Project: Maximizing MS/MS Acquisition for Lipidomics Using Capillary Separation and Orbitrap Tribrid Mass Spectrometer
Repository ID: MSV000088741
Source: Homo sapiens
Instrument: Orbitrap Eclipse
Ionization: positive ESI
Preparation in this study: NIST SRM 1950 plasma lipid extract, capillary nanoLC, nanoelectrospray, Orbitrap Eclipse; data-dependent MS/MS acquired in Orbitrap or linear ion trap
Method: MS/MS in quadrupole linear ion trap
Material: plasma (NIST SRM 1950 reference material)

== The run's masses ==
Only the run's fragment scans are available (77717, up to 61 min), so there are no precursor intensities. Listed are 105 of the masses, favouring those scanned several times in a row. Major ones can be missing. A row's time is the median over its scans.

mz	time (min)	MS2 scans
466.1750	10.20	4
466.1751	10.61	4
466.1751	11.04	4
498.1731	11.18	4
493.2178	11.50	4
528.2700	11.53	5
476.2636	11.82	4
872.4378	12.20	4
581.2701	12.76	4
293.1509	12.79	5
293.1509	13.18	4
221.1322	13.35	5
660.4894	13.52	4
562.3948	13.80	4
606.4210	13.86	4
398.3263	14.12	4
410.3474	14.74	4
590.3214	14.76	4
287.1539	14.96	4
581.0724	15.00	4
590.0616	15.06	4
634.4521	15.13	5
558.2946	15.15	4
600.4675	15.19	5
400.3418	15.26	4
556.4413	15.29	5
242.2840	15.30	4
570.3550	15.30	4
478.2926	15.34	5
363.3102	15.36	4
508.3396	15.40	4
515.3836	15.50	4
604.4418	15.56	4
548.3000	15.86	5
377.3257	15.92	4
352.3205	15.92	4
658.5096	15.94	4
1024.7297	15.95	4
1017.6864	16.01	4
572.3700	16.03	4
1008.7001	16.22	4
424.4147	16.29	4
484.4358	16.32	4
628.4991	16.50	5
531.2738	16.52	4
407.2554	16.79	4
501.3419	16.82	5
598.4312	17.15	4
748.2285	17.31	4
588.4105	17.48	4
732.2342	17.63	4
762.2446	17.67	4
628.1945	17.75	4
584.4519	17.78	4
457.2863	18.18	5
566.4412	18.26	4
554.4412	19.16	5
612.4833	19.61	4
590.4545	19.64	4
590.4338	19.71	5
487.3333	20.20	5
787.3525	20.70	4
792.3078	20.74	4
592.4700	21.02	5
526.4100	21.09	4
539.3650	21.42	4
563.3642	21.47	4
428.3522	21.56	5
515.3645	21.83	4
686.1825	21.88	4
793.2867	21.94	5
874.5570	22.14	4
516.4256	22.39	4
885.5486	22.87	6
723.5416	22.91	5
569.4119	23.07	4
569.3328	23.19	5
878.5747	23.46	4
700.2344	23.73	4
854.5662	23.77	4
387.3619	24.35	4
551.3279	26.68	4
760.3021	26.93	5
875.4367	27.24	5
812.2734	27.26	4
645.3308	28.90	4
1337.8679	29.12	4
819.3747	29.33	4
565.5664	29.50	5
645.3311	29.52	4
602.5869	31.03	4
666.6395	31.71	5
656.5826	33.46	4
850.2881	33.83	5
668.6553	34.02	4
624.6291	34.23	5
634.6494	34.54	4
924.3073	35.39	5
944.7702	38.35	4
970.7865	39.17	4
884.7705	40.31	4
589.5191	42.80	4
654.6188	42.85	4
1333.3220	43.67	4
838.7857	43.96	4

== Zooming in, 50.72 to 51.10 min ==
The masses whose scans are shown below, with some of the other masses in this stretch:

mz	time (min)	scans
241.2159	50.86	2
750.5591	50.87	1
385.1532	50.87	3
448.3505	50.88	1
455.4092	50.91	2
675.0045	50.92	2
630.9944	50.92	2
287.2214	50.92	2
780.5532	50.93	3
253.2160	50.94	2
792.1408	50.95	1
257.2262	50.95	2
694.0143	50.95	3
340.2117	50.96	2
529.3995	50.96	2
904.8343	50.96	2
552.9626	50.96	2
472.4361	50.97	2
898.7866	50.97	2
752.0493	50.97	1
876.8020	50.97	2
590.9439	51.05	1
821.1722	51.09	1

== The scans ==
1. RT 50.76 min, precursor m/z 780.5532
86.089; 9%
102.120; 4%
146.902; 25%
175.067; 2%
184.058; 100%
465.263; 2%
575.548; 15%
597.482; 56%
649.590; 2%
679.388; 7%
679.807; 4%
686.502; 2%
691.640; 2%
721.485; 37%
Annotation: Tentative composition C44H79NO8P+.

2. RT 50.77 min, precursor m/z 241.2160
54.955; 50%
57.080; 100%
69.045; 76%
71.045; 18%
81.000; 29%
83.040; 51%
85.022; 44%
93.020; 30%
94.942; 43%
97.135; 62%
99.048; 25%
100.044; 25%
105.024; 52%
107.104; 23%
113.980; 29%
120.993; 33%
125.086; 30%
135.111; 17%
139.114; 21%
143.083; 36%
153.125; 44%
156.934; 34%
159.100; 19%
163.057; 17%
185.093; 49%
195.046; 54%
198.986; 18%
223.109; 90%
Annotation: No confident match or formula.

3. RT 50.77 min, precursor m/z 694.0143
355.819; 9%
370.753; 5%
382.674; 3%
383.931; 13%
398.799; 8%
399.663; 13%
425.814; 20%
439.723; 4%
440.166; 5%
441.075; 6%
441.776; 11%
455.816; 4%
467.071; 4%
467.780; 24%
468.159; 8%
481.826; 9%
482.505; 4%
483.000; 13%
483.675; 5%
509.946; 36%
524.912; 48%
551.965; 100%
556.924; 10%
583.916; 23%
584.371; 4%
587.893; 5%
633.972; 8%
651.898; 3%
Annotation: Reads as inorganic or metal-containing ion. (p = 0.65)

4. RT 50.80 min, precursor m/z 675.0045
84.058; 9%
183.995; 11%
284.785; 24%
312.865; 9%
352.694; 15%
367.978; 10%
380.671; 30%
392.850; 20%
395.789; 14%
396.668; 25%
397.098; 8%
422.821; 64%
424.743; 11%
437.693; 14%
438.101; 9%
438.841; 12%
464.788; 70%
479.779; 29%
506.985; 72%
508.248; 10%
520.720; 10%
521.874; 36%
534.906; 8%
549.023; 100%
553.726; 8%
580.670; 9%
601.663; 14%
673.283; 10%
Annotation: Reads as inorganic or metal-containing ion. (p = 0.65)

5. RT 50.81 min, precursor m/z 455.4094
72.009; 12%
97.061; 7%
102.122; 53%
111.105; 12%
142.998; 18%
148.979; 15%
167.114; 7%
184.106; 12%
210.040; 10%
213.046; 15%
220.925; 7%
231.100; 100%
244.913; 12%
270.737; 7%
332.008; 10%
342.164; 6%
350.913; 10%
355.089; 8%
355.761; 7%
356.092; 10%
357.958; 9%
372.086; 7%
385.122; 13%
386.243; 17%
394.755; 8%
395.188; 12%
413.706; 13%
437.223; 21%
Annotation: Tentative composition C28H55O4+.

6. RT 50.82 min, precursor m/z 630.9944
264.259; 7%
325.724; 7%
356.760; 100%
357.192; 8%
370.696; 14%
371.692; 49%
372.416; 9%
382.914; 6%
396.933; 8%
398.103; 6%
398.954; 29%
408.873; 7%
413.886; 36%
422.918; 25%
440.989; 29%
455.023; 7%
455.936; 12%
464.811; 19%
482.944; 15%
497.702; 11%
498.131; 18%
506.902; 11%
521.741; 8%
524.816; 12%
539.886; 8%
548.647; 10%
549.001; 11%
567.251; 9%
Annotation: Reads as inorganic or metal-containing ion. (p = 0.65)

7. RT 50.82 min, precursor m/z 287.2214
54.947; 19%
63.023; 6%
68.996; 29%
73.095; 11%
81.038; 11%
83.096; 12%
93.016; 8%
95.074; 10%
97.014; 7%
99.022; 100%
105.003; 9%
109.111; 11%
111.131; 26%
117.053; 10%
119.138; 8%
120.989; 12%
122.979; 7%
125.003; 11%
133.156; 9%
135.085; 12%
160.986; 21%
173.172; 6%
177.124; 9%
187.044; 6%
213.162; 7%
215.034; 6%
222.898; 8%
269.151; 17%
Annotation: Tentative composition C16H31O4+.

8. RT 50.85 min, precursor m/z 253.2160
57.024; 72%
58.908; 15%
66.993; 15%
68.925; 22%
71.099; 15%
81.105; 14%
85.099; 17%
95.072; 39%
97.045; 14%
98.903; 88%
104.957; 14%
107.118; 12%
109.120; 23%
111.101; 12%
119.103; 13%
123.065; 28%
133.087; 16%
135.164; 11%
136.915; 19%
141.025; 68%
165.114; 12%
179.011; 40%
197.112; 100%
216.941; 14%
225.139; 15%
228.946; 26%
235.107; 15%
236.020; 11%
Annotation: No confident match or formula.

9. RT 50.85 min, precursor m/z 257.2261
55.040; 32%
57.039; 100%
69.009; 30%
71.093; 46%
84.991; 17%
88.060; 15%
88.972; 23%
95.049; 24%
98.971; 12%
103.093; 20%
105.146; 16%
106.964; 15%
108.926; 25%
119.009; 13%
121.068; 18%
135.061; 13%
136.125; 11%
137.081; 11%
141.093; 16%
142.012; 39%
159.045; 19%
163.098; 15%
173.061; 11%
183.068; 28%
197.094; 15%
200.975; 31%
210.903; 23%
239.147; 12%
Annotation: Not annotated.

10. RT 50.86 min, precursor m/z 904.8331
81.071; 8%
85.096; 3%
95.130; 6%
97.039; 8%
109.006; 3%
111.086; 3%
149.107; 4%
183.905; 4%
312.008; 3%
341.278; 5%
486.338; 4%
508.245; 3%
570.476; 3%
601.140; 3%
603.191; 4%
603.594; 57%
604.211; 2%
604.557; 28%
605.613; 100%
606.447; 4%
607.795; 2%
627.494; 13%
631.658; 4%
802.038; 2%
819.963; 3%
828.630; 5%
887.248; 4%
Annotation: Tentative composition C57H110NO6+.

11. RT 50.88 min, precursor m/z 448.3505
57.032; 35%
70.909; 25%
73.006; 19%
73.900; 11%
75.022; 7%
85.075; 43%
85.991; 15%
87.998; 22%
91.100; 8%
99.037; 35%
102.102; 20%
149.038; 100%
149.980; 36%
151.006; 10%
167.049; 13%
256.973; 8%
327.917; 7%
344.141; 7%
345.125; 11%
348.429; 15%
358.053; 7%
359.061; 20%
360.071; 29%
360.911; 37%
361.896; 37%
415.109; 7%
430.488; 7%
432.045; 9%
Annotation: No annotation.

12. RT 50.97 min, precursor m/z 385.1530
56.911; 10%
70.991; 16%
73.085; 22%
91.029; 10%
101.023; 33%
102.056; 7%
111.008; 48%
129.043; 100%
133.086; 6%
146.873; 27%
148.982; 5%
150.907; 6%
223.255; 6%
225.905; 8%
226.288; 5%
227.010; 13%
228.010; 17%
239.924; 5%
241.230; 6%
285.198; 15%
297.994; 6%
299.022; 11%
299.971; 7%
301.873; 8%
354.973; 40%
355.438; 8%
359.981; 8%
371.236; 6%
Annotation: No confident match or formula.

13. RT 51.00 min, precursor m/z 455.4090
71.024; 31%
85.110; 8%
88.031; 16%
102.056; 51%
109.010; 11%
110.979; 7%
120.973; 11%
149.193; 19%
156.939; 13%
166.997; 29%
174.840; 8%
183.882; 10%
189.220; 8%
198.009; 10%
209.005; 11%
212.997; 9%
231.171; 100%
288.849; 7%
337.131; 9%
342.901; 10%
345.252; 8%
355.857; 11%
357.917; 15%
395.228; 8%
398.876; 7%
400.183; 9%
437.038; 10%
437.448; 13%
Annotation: Tentative composition C28H55O4+. A better scan would help confirm this. Some main peaks are unassigned, so the spectrum may be mixed.

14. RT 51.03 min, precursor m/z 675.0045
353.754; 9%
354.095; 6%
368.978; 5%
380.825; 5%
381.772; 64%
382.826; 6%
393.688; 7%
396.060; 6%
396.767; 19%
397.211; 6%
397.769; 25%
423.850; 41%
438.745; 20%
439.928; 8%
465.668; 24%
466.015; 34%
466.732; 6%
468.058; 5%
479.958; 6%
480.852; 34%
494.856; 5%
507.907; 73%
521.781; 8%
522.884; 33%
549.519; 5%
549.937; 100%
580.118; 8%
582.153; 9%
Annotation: Reads as inorganic or metal-containing ion. (p = 0.65)

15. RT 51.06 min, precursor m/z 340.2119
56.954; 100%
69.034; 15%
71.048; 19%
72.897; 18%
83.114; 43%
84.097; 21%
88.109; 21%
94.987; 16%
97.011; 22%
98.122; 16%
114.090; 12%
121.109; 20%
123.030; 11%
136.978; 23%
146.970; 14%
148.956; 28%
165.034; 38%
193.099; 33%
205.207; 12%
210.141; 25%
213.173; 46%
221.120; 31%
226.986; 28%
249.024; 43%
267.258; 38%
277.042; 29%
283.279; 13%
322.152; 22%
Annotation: Tentative composition C18H30NO5+.

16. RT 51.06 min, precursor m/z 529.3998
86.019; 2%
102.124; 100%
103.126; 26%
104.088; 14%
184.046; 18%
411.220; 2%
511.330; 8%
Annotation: Tentative composition C32H53N2O4+. Some main peaks are unassigned, so the spectrum may be mixed.

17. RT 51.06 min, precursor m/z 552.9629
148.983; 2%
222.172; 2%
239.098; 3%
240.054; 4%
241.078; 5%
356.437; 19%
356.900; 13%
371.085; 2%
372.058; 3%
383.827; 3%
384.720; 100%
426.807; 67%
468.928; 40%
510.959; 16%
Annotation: Reads as inorganic or metal-containing ion. A better scan would help confirm this. (p = 0.78)

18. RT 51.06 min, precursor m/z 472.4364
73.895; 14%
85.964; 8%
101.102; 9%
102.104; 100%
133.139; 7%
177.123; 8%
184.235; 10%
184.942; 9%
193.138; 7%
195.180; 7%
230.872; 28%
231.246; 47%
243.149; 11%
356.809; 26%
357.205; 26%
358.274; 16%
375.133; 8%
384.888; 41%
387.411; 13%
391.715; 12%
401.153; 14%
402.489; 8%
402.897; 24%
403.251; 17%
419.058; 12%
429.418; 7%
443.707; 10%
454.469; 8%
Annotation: Tentative composition C28H58NO4+. Some main peaks are unassigned, so the spectrum may be mixed.

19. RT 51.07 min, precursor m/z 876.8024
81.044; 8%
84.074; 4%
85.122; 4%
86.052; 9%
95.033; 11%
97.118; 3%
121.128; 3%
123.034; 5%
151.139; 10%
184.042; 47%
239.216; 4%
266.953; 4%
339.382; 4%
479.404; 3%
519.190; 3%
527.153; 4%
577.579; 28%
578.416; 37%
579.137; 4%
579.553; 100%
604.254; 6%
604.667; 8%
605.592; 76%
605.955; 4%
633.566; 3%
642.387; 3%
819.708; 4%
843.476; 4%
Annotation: Tentative composition C55H106NO6+.

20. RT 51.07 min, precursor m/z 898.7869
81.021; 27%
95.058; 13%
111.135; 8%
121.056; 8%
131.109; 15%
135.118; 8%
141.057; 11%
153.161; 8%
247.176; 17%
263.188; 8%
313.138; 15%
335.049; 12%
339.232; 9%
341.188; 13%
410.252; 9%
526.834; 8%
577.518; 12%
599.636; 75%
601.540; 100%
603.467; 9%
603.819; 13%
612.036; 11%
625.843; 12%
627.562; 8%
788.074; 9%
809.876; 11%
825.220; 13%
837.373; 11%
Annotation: Tentative composition C57H104NO6+. (p = 0.88).
Peaks:
- 339.232 = C23H31O2+
- 341.188 = C25H25O+
- 410.252 = C22H36NO6+
- 577.518 = C37H69O4+
- 601.540 = C36H73O6+

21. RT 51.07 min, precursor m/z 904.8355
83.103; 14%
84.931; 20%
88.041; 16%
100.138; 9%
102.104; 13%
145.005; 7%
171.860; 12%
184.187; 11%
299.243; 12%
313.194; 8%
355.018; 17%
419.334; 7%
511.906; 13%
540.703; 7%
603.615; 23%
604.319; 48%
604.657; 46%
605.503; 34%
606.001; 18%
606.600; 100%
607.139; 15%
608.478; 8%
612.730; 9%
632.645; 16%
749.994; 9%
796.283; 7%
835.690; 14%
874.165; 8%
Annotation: Tentative composition C57H110NO6+. A better scan would help confirm this.

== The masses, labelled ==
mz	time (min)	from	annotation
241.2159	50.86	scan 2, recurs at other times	unknown (perhaps background, or a peak's tail)
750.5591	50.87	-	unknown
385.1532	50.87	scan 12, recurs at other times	unknown (perhaps background, or a peak's tail)
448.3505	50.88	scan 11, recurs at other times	unknown (perhaps background, or a peak's tail)
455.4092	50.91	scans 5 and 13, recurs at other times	tentatively C28H55O4+ (perhaps background, or a peak's tail)
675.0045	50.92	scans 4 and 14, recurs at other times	probably an inorganic or metal-containing ion (perhaps background, or a peak's tail)
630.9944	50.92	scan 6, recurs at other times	probably an inorganic or metal-containing ion (perhaps background, or a peak's tail)
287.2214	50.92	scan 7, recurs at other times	tentatively C16H31O4+ (perhaps background, or a peak's tail)
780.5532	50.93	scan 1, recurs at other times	tentatively C44H79NO8P+ (perhaps background, or a peak's tail)
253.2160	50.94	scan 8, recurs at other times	unknown (perhaps background, or a peak's tail)
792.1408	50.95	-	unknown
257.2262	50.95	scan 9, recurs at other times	unknown (perhaps background, or a peak's tail)
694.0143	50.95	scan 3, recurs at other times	probably an inorganic or metal-containing ion (perhaps background, or a peak's tail)
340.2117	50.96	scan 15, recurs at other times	tentatively C18H30NO5+ (perhaps background, or a peak's tail)
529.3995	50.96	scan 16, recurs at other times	tentatively C32H53N2O4+ (the spectrum may be mixed) (perhaps background, or a peak's tail)
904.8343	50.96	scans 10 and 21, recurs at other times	tentatively C57H110NO6+ (perhaps background, or a peak's tail)
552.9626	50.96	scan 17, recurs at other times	probably an inorganic or metal-containing ion (perhaps background, or a peak's tail)
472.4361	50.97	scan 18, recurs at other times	tentatively C28H58NO4+ (the spectrum may be mixed) (perhaps background, or a peak's tail)
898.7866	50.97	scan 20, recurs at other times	tentatively C57H104NO6+ (perhaps background, or a peak's tail)
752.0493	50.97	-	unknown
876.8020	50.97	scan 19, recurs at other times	tentatively C55H106NO6+ (perhaps background, or a peak's tail)
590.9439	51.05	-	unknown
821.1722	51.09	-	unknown